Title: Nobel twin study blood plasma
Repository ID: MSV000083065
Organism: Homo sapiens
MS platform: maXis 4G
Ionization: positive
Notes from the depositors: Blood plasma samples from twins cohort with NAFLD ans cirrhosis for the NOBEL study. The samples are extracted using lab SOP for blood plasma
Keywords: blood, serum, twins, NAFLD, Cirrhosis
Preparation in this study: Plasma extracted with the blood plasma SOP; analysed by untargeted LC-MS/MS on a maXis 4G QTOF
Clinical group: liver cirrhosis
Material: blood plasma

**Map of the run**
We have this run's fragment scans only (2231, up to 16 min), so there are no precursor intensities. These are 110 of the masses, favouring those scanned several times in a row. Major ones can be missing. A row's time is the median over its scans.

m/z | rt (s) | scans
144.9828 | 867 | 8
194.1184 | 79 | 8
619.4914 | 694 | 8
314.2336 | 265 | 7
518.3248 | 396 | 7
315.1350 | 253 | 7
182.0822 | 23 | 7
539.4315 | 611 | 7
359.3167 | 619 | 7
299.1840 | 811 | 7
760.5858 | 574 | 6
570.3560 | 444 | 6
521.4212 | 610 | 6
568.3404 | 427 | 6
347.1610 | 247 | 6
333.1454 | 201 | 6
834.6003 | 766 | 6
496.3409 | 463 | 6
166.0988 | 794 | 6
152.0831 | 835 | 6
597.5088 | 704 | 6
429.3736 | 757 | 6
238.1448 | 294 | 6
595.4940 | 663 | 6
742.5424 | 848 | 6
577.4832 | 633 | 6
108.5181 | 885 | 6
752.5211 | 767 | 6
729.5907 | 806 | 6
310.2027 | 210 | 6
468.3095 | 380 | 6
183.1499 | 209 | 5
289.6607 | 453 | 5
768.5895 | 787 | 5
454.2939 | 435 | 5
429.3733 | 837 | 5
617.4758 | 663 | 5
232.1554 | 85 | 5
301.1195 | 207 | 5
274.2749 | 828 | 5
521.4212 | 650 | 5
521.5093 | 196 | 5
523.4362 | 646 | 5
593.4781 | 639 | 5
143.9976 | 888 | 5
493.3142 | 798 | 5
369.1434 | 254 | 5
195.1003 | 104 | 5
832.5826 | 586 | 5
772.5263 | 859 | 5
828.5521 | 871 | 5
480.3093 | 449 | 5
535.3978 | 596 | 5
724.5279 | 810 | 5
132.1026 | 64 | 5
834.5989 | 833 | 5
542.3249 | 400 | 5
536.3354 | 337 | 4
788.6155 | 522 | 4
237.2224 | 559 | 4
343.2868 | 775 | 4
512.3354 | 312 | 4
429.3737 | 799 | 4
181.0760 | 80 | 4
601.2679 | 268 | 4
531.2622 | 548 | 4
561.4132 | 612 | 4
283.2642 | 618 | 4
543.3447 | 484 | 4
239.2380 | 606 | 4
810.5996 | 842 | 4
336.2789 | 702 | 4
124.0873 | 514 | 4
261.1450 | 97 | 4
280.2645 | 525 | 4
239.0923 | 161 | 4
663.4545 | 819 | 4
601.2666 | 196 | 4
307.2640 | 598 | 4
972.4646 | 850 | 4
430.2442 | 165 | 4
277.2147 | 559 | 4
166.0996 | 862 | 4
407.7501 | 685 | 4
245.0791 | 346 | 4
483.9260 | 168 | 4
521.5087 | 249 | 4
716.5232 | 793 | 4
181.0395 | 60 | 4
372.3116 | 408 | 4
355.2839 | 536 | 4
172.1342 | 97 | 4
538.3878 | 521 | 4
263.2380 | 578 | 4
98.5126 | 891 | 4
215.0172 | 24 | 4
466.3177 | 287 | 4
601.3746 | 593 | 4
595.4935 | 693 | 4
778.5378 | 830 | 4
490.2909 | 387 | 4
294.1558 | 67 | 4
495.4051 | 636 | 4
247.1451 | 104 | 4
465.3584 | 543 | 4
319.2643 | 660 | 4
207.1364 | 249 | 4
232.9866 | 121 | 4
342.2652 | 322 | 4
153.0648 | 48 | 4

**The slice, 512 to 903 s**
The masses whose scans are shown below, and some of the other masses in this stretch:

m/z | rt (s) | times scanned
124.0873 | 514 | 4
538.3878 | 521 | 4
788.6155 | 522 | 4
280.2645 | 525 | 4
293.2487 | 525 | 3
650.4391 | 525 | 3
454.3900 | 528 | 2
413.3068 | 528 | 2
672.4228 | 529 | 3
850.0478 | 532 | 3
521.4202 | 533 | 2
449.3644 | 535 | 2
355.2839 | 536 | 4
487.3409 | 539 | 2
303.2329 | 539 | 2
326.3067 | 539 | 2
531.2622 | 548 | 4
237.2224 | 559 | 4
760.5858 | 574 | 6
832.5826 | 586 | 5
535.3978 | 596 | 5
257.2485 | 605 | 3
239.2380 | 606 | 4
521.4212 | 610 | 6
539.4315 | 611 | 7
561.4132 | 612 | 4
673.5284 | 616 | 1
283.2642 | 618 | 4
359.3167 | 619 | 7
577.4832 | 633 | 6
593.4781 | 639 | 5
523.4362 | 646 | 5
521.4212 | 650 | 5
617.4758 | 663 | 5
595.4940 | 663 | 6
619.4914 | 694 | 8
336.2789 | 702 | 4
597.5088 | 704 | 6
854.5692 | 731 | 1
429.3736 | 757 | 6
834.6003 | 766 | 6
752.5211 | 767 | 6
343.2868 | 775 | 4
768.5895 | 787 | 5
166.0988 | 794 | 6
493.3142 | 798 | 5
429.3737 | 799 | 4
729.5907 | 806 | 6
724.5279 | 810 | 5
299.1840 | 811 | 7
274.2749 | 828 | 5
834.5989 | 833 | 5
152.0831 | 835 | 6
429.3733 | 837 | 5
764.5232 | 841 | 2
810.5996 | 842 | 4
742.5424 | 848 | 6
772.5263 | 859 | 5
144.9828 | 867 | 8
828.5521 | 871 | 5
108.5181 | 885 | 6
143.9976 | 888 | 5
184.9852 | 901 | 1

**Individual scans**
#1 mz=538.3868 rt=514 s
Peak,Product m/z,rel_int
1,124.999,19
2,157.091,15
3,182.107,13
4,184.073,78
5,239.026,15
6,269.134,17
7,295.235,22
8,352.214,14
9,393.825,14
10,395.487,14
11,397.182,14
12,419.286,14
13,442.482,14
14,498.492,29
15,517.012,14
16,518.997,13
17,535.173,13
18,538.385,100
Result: Tentative composition C27H57NO7P+.

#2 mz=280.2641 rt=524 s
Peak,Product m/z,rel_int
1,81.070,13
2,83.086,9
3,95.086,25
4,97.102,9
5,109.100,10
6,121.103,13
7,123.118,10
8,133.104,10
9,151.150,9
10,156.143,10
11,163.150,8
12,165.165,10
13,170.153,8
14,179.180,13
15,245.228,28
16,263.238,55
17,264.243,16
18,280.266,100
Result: Composition C18H34NO+; not identified further.
Peak formulas, by exact mass:
- 81.070 C6H9+
- 83.086 C6H11+
- 95.086 C7H11+
- 97.102 C7H13+
- 121.103 C9H13+
- 123.118 C9H15+
- 165.165 C12H21+
- 179.180 C13H23+
- 245.228 C18H29+ (H2O + NH3 lost)
- 263.238 C18H31O+ (NH3 lost)
- 280.266 C18H34NO+ precursor

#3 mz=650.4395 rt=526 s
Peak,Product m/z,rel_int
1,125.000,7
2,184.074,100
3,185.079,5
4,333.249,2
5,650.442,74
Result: A weak lead: PC 25:1;O, C33H64NO9P, [M+H]+.
Peak formulas, by exact mass:
- 125.000 C2H6O4P+
- 184.074 C5H15NO4P+
- 650.442 C33H65NO9P+ precursor

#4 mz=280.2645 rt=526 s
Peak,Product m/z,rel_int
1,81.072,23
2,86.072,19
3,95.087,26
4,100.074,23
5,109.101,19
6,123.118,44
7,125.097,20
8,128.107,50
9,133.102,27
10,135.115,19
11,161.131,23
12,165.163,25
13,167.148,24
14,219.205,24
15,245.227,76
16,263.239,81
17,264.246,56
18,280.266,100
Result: A weak lead: FA 18:2 amide, C18H33NO, [M+H]+.

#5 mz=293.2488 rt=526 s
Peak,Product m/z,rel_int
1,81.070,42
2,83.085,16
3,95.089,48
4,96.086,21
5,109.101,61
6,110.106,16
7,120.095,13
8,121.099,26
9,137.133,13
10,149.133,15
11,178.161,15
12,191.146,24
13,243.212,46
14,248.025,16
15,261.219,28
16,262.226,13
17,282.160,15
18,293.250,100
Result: Composition C19H33O2+; not identified further.

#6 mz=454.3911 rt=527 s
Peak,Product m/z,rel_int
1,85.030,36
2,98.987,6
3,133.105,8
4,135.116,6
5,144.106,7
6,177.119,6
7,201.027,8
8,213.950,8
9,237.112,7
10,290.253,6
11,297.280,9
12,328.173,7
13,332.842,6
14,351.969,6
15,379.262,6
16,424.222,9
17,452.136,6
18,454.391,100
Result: Tentative composition C27H52NO4+.

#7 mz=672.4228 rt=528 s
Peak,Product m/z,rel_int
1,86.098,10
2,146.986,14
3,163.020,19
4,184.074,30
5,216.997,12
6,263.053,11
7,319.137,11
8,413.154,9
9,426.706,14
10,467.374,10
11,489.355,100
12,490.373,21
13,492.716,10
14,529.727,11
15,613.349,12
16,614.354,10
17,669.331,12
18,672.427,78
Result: Elutes with scan 3, and together they fit one molecule, C33H64NO9P, as [M+H]+ there and [M+Na]+ here. Probably PC 25:1;O, C33H64NO9P, as [M+Na]+.
Peak formulas, by exact mass:
- 86.098 C5H12N+
- 489.355 C28H50NaO5+
- 613.349 C30H55NaO9P+ (C3H9N lost)
- 672.427 C33H64NNaO9P+ precursor

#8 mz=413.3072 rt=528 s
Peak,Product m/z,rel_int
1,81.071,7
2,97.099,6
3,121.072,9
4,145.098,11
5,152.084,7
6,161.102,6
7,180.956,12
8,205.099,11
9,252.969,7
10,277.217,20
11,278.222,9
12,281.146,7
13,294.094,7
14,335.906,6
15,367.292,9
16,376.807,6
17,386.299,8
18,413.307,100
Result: Tentative composition C27H41O3+.

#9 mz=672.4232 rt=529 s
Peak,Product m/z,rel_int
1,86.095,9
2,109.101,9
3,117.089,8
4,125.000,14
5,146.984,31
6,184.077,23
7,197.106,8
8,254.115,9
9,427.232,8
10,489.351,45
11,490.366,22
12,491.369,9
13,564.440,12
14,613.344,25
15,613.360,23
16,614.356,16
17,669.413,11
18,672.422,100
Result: Appears at about the same time as scan 3, and together they fit one molecule, C33H64NO9P, as [M+H]+ there and [M+Na]+ here. Probably PC 25:1;O, C33H64NO9P, as [M+Na]+.
Peak formulas, by exact mass:
- 109.101 C8H13+
- 146.984 C4H4O4P+
- 184.077 C12H10NO+
- 564.440 C30H63NO6P+
- 672.422 C33H64NNaO9P+ precursor

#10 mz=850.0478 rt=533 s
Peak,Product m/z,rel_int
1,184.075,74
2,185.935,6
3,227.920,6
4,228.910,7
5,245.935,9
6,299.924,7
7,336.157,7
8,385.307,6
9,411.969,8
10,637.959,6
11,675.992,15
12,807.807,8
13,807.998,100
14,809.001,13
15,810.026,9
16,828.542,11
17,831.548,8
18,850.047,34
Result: No confident match or formula.

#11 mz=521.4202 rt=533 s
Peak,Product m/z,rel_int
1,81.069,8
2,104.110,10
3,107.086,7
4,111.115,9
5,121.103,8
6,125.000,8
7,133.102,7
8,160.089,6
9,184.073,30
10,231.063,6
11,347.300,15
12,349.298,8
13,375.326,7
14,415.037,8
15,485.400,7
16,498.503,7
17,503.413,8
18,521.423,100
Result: Mass differences fit H2O to 503.413, 2 H2O to 485.400. Fragments with one fitting formula: 133.102 C10H13+, 107.086 C8H11+.

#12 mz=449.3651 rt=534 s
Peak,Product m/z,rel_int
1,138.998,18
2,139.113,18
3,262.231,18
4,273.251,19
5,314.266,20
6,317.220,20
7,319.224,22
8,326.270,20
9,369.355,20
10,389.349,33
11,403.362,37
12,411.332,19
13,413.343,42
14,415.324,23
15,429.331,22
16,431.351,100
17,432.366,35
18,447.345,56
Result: Mass differences fit 2 H2O to 413.343, CH2O2 to 403.362.

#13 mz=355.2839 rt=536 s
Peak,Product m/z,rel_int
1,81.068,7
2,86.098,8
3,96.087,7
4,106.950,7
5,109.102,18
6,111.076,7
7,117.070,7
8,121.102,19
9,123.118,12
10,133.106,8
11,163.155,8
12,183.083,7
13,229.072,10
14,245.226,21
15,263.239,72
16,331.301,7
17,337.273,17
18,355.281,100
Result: Mass differences fit H2O to 337.273. Fragments with one fitting formula: 163.155 C6H19N4O+, 123.118 C9H15+, 121.102 C9H13+, 117.070 C9H9+, 109.102 C8H13+.

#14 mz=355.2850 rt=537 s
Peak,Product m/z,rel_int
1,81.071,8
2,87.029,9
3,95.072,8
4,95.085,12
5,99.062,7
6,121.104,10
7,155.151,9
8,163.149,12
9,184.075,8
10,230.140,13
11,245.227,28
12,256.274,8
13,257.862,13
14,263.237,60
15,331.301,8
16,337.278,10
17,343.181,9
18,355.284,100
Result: Probably MG 18:2, C21H38O4, as [M+H]+.

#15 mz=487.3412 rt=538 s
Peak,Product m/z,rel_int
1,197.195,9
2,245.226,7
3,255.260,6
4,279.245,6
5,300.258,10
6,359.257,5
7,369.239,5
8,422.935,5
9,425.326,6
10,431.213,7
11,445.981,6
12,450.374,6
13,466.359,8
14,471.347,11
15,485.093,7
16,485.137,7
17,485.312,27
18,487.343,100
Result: Tentative composition C30H47O5+. This scan alone may not settle the call.

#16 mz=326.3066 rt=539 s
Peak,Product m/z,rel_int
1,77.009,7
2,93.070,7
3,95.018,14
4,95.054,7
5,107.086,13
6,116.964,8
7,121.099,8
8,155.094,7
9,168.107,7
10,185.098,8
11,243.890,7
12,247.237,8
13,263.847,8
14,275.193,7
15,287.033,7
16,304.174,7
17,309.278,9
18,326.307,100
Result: Tentative composition C20H40NO2+.

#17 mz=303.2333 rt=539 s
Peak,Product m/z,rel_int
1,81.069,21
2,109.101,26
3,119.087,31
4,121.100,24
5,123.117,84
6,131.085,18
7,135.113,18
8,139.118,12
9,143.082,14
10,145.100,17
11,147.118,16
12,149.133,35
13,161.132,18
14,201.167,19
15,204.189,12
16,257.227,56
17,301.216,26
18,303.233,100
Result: Likely formula C20H30O2 ([M+H]+, ion C20H31O2+).
Peak formulas, by exact mass:
- 109.101 C8H13+
- 119.087 C9H11+
- 123.117 C9H15+
- 131.085 C10H11+
- 147.118 C11H15+
- 149.133 C11H17+
- 161.132 C12H17+
- 204.189 C15H24+•
- 257.227 C19H29+ (CH2O2 lost)
- 303.233 C20H31O2+ precursor
Possible structures for C20H30O2 [M+H]+ (probability):
- C=CC1(C)C=C2CCC3C(C)(C(=O)O)CCCC3(C)C2CC1 (0.38)
- C=CC1(C(=O)O)CCC2C(=CCC3C(C)(C)CCCC23C)C1 (0.04)
- not listed (0.58)

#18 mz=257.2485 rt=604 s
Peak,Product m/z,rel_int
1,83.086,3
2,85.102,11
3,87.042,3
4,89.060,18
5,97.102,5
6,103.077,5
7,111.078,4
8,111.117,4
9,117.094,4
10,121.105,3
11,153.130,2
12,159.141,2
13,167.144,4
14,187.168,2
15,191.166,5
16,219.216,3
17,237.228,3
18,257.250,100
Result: Composition C16H33O2+; not identified further. Likely class: Fatty Acyls. Possibly formed in the source.
Peak formulas, by exact mass:
- 83.086 C6H11+
- 85.102 C6H13+
- 97.102 C7H13+
- 103.077 C5H11O2+
- 111.117 C8H15+
- 257.250 C16H33O2+ precursor

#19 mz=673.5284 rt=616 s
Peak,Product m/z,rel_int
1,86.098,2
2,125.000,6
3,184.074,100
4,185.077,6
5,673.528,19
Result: Likely formula C37H73N2O6P ([M+H]+, ion C37H74N2O6P+). Likely class: Sphingolipids.
Peak formulas, by exact mass:
- 125.000 C2H6O4P+
- 184.074 C5H15NO4P+
- 673.528 C37H74N2O6P+ precursor

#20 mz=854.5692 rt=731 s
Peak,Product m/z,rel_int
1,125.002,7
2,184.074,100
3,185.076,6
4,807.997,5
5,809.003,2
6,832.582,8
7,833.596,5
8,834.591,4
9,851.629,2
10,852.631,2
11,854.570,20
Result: Composition C48H82NNaO8P+; not identified further. This ion alone may not settle the call.

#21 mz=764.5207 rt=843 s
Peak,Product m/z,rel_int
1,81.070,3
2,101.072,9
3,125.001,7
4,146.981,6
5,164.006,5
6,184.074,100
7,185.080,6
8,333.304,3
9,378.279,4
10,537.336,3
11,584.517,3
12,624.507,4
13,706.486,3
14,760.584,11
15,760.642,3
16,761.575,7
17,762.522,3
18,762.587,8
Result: Composition C41H76NNaO8P+; not identified further. Likely class: Glycerophospholipids. This ion alone may not settle the call.
Peak formulas, by exact mass:
- 146.981 C2H5NaO4P+

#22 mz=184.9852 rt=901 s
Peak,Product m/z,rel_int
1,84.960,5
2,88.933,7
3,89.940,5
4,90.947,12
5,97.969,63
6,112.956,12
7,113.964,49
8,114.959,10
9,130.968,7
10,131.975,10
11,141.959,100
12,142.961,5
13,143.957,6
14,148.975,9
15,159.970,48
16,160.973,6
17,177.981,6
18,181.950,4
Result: Reads as inorganic or metal-containing ion.

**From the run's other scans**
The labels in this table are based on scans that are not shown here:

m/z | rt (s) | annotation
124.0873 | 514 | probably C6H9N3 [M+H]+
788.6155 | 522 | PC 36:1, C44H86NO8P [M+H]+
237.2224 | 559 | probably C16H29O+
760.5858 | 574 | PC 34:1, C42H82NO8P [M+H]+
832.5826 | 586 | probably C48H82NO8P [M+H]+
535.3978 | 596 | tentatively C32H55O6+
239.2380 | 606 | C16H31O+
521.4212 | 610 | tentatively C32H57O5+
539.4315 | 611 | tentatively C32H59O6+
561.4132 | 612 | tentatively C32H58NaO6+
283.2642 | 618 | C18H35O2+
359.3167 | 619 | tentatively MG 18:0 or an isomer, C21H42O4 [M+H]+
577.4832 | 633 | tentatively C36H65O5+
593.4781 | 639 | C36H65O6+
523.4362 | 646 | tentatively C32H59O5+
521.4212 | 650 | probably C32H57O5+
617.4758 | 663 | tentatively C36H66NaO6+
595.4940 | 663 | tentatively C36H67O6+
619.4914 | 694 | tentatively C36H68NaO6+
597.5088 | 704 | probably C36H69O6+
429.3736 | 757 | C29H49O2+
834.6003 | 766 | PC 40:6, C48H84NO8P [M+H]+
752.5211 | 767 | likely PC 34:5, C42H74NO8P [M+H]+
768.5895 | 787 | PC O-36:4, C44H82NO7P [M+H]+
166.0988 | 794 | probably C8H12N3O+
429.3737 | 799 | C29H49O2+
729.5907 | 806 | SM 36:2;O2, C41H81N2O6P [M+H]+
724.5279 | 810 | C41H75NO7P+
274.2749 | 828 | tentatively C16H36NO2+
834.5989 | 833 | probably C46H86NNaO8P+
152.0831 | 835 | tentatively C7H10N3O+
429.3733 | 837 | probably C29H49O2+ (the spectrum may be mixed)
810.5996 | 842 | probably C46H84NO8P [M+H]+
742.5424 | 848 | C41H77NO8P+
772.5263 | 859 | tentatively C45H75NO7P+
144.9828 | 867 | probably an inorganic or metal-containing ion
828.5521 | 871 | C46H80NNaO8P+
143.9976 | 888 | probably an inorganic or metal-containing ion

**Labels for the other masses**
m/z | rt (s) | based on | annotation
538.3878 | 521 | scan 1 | tentatively C27H57NO7P+
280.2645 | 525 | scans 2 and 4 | tentatively FA 18:2 amide, C18H33NO [M+H]+
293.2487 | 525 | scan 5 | probably C19H33O2+
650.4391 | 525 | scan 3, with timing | probably [M+H]+ of the molecule that gives 672.4228 (likely PC 25:1;O)
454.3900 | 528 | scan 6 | tentatively C27H52NO4+
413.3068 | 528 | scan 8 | tentatively C27H41O3+
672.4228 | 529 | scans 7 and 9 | likely PC 25:1;O, C33H64NO9P [M+Na]+
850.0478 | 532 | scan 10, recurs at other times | unlabelled (perhaps background, or a peak's tail)
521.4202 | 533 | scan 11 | unlabelled
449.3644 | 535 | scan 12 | unlabelled
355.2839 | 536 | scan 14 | likely MG 18:2, C21H38O4 [M+H]+
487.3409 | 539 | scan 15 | tentatively C30H47O5+
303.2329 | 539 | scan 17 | probably C20H30O2 [M+H]+
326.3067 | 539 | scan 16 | tentatively C20H40NO2+
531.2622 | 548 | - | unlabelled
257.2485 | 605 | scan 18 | C16H33O2+
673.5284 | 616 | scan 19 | probably C37H73N2O6P [M+H]+
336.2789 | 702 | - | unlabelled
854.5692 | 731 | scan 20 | probably C48H82NNaO8P+
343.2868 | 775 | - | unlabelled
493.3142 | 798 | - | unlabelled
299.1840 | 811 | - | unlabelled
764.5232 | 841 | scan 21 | probably C41H76NNaO8P+
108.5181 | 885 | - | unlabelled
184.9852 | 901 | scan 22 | probably an inorganic or metal-containing ion

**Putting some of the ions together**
- At 529 s, 2 masses probably come from one molecule, likely PC 25:1;O (C33H64NO9P): 672.4228 [M+Na]+ and 650.4391 [M+H]+.